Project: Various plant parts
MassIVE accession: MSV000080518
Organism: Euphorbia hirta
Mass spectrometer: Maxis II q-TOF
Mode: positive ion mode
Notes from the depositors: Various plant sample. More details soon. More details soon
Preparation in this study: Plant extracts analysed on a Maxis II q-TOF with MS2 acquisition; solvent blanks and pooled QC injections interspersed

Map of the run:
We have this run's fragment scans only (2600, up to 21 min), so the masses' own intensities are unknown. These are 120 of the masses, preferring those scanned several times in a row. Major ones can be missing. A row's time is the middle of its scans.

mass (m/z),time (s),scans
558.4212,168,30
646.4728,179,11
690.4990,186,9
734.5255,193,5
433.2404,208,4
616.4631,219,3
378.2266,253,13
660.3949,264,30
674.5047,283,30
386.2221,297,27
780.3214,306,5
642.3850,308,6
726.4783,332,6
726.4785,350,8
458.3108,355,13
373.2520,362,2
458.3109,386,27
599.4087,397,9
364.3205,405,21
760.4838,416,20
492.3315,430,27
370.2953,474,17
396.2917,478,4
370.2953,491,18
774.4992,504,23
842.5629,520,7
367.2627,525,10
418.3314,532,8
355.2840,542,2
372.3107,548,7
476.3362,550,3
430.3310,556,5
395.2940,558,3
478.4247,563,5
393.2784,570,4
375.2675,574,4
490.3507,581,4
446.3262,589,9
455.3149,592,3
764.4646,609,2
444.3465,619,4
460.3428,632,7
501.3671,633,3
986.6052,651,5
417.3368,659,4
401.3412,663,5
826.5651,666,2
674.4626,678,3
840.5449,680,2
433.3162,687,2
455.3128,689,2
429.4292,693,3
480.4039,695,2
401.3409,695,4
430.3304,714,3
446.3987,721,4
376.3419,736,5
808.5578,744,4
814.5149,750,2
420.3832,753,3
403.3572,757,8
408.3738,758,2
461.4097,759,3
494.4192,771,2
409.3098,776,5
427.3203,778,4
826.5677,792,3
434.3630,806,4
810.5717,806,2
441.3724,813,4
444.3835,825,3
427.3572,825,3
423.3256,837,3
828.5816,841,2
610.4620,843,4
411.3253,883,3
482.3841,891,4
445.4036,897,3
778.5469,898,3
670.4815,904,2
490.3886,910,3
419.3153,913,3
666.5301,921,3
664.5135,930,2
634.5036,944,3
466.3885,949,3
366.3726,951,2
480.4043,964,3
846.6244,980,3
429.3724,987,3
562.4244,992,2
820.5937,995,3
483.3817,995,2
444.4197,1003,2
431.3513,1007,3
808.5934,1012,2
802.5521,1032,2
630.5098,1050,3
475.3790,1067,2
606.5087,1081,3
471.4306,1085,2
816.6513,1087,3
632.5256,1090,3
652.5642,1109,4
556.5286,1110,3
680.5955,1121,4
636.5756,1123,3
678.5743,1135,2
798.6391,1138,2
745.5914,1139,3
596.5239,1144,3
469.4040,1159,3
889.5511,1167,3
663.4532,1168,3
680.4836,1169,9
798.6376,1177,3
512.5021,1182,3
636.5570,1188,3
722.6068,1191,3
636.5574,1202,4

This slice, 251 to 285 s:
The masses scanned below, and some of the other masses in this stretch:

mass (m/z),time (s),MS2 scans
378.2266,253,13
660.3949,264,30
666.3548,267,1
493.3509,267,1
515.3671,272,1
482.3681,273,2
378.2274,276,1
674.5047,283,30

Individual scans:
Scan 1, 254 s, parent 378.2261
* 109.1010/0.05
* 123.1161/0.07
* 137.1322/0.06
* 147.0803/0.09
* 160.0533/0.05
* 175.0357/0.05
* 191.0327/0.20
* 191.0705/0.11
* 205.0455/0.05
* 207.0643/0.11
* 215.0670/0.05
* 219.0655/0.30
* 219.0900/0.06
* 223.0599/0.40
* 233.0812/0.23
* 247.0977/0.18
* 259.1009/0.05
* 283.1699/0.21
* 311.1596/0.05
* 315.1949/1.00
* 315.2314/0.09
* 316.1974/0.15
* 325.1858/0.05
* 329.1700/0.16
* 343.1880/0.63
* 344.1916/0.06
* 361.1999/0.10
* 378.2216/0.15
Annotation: Ion C21H32NO5+, likely [M+NH4]+ of C21H28O5; structure open. (p = 0.90).
Peaks:
  109.1010 C8H13+
  137.1322 C10H17+
  147.0803 C10H11O+
  191.0327 C10H7O4+
  191.0705 C11H11O3+
  207.0643 C11H11O4+
  219.0655 C12H11O4+
  223.0599 C11H11O5+
  233.0812 C13H13O4+
  315.1949 C20H27O3+
  361.1999 C21H29O5+

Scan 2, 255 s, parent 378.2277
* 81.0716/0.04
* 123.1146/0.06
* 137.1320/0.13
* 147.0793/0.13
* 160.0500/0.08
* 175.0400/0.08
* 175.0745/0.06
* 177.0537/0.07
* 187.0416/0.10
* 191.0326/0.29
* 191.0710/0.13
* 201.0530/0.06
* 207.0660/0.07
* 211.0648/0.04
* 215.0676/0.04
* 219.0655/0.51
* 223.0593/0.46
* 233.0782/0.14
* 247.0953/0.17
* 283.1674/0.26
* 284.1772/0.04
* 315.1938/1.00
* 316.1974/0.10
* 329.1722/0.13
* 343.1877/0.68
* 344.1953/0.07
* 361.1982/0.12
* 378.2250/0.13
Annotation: Ion C21H32NO5+, likely [M+NH4]+ of C21H28O5; structure open. (p = 0.90).
Peaks:
  137.1320 C10H17+
  147.0793 C10H11O+
  175.0745 C11H11O2+
  177.0537 C10H9O3+
  191.0326 C10H7O4+
  219.0655 C12H11O4+
  223.0593 C11H11O5+
  247.0953 C14H15O4+
  283.1674 C19H23O2+
  315.1938 C20H27O3+
  378.2250 precursor

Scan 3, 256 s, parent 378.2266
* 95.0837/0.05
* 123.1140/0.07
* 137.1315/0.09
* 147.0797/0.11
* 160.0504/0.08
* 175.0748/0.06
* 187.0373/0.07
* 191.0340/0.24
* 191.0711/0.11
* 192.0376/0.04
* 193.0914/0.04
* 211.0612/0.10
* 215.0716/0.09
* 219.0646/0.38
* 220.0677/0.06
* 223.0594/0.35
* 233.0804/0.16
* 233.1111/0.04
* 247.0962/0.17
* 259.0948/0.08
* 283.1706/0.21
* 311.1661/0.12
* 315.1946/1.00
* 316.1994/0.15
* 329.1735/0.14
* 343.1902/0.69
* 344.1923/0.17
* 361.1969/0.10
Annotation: Ion C21H32NO5+, likely [M+NH4]+ of C21H28O5; structure open. (p = 0.90).
Peaks:
  137.1315 C10H17+
  147.0797 C10H11O+
  175.0748 C11H11O2+
  191.0340 C10H7O4+
  219.0646 C12H11O4+
  223.0594 C11H11O5+
  233.0804 C13H13O4+
  247.0962 C14H15O4+
  315.1946 C20H27O3+
  329.1735 C20H25O4+
  343.1902 C21H27O4+

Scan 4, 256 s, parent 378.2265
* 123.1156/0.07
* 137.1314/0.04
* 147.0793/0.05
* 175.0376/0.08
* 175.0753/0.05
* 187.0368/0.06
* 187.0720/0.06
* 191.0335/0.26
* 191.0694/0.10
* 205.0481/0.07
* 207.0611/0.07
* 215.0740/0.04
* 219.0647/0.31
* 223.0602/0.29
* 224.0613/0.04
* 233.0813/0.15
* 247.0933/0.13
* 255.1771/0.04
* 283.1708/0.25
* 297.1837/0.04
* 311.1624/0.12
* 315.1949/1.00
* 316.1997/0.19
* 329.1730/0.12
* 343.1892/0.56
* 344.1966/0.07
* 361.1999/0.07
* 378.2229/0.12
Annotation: Ion C21H32NO5+, likely [M+NH4]+ of C21H28O5; structure open. (p = 0.91).
Peaks:
  147.0793 C10H11O+
  175.0376 C10H7O3+
  175.0753 C11H11O2+
  191.0335 C10H7O4+
  191.0694 C11H11O3+
  205.0481 C11H9O4+
  219.0647 C12H11O4+
  223.0602 C11H11O5+
  311.1624 C20H23O3+
  315.1949 C20H27O3+
  329.1730 C20H25O4+
  343.1892 C21H27O4+
  361.1999 C21H29O5+
  378.2229 precursor

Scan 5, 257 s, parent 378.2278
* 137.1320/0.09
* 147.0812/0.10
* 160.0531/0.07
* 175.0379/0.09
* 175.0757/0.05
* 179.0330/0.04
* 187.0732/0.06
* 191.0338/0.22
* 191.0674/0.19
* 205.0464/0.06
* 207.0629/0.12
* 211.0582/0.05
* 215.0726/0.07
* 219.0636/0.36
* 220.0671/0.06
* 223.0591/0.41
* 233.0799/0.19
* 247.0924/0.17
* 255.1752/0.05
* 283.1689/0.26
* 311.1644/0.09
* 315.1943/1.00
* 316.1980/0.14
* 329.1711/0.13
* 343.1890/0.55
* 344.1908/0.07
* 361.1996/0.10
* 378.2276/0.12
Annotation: Ion C21H32NO5+, likely [M+NH4]+ of C21H28O5; structure open. (p = 0.91).
Peaks:
  137.1320 C10H17+
  175.0379 C10H7O3+
  175.0757 C11H11O2+
  179.0330 C9H7O4+
  191.0338 C10H7O4+
  223.0591 C11H11O5+
  233.0799 C13H13O4+
  283.1689 C19H23O2+
  311.1644 C20H23O3+
  315.1943 C20H27O3+
  343.1890 C21H27O4+
  361.1996 C21H29O5+
  378.2276 precursor

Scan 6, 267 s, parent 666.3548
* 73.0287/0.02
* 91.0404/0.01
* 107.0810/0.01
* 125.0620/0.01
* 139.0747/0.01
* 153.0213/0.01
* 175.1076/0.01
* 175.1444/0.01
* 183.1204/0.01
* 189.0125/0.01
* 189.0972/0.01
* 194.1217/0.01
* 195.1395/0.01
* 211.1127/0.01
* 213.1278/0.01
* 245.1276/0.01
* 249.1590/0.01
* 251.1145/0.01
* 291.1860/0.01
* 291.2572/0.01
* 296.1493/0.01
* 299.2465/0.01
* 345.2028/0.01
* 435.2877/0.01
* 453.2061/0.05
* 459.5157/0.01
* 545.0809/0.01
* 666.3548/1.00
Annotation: By mass alone: 107.0810 C3H11N2O2+, 73.0287 C3H5O2+.

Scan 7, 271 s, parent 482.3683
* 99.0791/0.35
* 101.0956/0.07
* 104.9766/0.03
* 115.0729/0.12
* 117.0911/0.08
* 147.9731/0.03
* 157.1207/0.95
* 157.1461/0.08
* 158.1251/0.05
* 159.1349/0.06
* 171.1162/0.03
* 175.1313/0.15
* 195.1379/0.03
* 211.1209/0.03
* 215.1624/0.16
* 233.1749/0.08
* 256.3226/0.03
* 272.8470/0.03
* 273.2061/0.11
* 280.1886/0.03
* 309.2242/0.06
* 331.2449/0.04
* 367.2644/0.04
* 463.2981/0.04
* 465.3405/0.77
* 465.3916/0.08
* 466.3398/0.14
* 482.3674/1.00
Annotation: Mass differences fit NH3 to 465.3405. By mass alone: 117.0911 C6H13O2+, 101.0956 C6H13O+.

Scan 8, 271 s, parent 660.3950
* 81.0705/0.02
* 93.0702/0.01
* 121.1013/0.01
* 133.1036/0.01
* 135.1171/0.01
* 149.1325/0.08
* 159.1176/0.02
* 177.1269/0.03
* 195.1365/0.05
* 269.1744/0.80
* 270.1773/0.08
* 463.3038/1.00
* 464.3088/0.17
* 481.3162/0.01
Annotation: Ion C33H58NO12+, likely [M+NH4]+ of C33H54O12; structure open. (p = 0.82).
Peaks:
  269.1744 C15H25O4+
  463.3038 C27H43O6+

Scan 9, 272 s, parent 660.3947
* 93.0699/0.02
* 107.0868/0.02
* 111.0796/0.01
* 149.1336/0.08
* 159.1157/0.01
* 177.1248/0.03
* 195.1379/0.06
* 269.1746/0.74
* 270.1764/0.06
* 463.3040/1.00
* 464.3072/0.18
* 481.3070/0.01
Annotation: Ion C33H58NO12+, likely [M+NH4]+ of C33H54O12; structure open. (p = 0.82).
Peaks:
  195.1379 C12H19O2+
  269.1746 C15H25O4+
  463.3040 C27H43O6+

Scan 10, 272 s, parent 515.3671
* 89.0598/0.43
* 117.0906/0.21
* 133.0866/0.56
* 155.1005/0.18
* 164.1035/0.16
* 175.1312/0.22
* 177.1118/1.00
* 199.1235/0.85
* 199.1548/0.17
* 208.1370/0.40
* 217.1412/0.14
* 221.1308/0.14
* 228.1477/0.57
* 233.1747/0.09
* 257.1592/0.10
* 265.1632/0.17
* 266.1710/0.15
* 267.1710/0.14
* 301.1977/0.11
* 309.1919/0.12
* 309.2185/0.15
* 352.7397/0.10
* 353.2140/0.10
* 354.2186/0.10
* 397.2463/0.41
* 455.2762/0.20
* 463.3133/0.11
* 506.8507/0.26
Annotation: By mass alone: 117.0906 C6H13O2+, 89.0598 C4H9O2+. Commonly read as 89.0598 (polyethylene glycol unit), though other structures fit.

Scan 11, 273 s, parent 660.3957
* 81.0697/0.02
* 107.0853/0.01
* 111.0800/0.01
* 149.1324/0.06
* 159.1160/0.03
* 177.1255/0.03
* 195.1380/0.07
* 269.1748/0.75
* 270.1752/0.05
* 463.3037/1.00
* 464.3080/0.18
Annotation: Ion C33H58NO12+, likely [M+NH4]+ of C33H54O12; structure open. (p = 0.82).
Peaks:
  195.1380 C12H19O2+
  269.1748 C15H25O4+
  463.3037 C27H43O6+

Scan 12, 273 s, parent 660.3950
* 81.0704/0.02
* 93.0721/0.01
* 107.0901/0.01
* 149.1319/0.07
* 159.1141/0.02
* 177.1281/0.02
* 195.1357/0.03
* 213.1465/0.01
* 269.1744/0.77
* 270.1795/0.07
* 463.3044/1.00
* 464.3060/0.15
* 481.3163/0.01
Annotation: Ion C33H58NO12+, likely [M+NH4]+ of C33H54O12; structure open. (p = 0.82).
Peaks:
  269.1744 C15H25O4+
  463.3044 C27H43O6+

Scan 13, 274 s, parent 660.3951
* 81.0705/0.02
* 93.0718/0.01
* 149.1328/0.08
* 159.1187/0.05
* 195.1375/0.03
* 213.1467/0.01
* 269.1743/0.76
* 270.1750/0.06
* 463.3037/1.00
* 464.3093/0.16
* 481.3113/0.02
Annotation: Ion C33H58NO12+, likely [M+NH4]+ of C33H54O12; structure open. (p = 0.82).
Peaks:
  269.1743 C15H25O4+
  463.3037 C27H43O6+

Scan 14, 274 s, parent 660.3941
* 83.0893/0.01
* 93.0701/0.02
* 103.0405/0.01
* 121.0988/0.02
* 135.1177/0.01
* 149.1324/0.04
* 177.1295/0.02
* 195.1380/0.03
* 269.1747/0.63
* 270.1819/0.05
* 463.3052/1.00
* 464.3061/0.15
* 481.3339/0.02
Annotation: Ion C33H58NO12+, likely [M+NH4]+ of C33H54O12; structure open. (p = 0.82).
Peaks:
  269.1747 C15H25O4+
  463.3052 C27H43O6+

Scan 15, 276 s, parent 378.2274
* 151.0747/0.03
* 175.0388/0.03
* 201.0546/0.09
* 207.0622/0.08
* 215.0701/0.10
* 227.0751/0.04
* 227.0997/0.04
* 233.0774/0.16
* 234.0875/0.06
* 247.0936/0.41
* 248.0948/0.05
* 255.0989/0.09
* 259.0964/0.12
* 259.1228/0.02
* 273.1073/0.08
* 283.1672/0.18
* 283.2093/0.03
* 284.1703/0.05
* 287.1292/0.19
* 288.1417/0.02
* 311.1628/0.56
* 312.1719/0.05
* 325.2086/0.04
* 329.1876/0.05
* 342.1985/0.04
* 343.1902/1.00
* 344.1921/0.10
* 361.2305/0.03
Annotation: Tentative composition C21H32NO5+. (p = 0.83).
Peaks:
  201.0546 C12H9O3+
  311.1628 C20H23O3+
  343.1902 C21H27O4+

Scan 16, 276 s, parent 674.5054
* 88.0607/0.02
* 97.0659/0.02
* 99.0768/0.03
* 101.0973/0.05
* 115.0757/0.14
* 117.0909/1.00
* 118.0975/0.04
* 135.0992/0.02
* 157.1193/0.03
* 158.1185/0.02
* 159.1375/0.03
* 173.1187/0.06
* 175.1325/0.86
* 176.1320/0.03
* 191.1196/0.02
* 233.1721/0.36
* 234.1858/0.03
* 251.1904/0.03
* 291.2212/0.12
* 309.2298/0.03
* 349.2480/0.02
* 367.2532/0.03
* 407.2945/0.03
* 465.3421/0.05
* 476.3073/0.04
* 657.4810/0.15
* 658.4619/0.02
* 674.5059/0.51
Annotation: Tentatively PPG (11), CC(O)COC(C)COC(C)COC(C)COC(C)COC(C)COC(C)COC(C)COC(C)COC(C)COC(C)CO or a related isomer (C33H68O12, [M+NH4]+). (p = 0.57). Class: Organooxygen compounds. A better scan would help confirm this.
Ranked candidates for C33H68O12 [M+NH4]+:
  PPG (11), CC(O)COC(C)COC(C)COC(C)COC(C)COC(C)COC(C)COC(C)COC(C)COC(C)COC(C)CO: 0.32
  something else: 0.68
Peaks:
  115.0757 C6H11O2+
  117.0909 C6H13O2+
  175.1325 C9H19O3+
  674.5059 precursor

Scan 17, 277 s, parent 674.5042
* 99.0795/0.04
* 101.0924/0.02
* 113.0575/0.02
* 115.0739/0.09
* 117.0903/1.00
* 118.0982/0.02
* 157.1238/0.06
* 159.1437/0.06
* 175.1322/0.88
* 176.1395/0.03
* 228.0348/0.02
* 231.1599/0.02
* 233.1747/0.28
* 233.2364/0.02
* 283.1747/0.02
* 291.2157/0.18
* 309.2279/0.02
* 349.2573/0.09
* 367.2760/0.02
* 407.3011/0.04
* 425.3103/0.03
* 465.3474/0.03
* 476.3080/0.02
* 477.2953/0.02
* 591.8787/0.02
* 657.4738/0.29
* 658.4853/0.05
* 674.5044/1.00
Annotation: [M+NH4]+ of C33H68O12; best candidate, uncertain: PPG (11), CC(O)COC(C)COC(C)COC(C)COC(C)COC(C)COC(C)COC(C)COC(C)COC(C)COC(C)CO. (p = 0.68). Class: Organooxygen compounds.
Ranked candidates for C33H68O12 [M+NH4]+:
  PPG (11), CC(O)COC(C)COC(C)COC(C)COC(C)COC(C)COC(C)COC(C)COC(C)COC(C)COC(C)CO: 0.68
  something else: 0.32
Peaks:
  99.0795 C6H11O+
  117.0903 C6H13O2+
  175.1322 C9H19O3+
  233.1747 C12H25O4+
  291.2157 C15H31O5+
  349.2573 C18H37O6+
  674.5044 precursor

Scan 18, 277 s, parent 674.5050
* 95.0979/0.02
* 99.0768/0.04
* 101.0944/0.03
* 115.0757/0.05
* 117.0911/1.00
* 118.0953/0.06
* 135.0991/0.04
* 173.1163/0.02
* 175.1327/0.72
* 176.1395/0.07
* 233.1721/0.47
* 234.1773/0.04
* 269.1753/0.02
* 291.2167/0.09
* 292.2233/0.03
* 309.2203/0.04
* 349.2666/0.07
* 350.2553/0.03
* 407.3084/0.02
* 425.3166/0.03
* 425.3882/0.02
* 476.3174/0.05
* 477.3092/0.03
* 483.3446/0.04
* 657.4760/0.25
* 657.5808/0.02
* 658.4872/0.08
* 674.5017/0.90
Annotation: Tentatively PPG (11), CC(O)COC(C)COC(C)COC(C)COC(C)COC(C)COC(C)COC(C)COC(C)COC(C)COC(C)CO or a related isomer (C33H68O12, [M+NH4]+). (p = 0.67). Class: Organooxygen compounds.
Ranked candidates for C33H68O12 [M+NH4]+:
  PPG (11), CC(O)COC(C)COC(C)COC(C)COC(C)COC(C)COC(C)COC(C)COC(C)COC(C)COC(C)CO: 0.45
  something else: 0.55
Peaks:
  115.0757 C6H11O2+
  117.0911 C6H13O2+
  175.1327 C9H19O3+
  291.2167 C15H31O5+
  657.4760 C33H69O12+
  674.5017 precursor

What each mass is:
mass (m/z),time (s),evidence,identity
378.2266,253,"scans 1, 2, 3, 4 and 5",probably C21H28O5 [M+NH4]+
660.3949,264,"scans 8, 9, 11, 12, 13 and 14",probably C33H54O12 [M+NH4]+
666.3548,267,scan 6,unknown
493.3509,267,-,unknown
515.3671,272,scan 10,unknown
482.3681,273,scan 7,unknown
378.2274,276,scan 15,tentatively C21H32NO5+
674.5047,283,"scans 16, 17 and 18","tentatively PPG (11) or an isomer, C33H68O12 [M+NH4]+, usually a lab contaminant"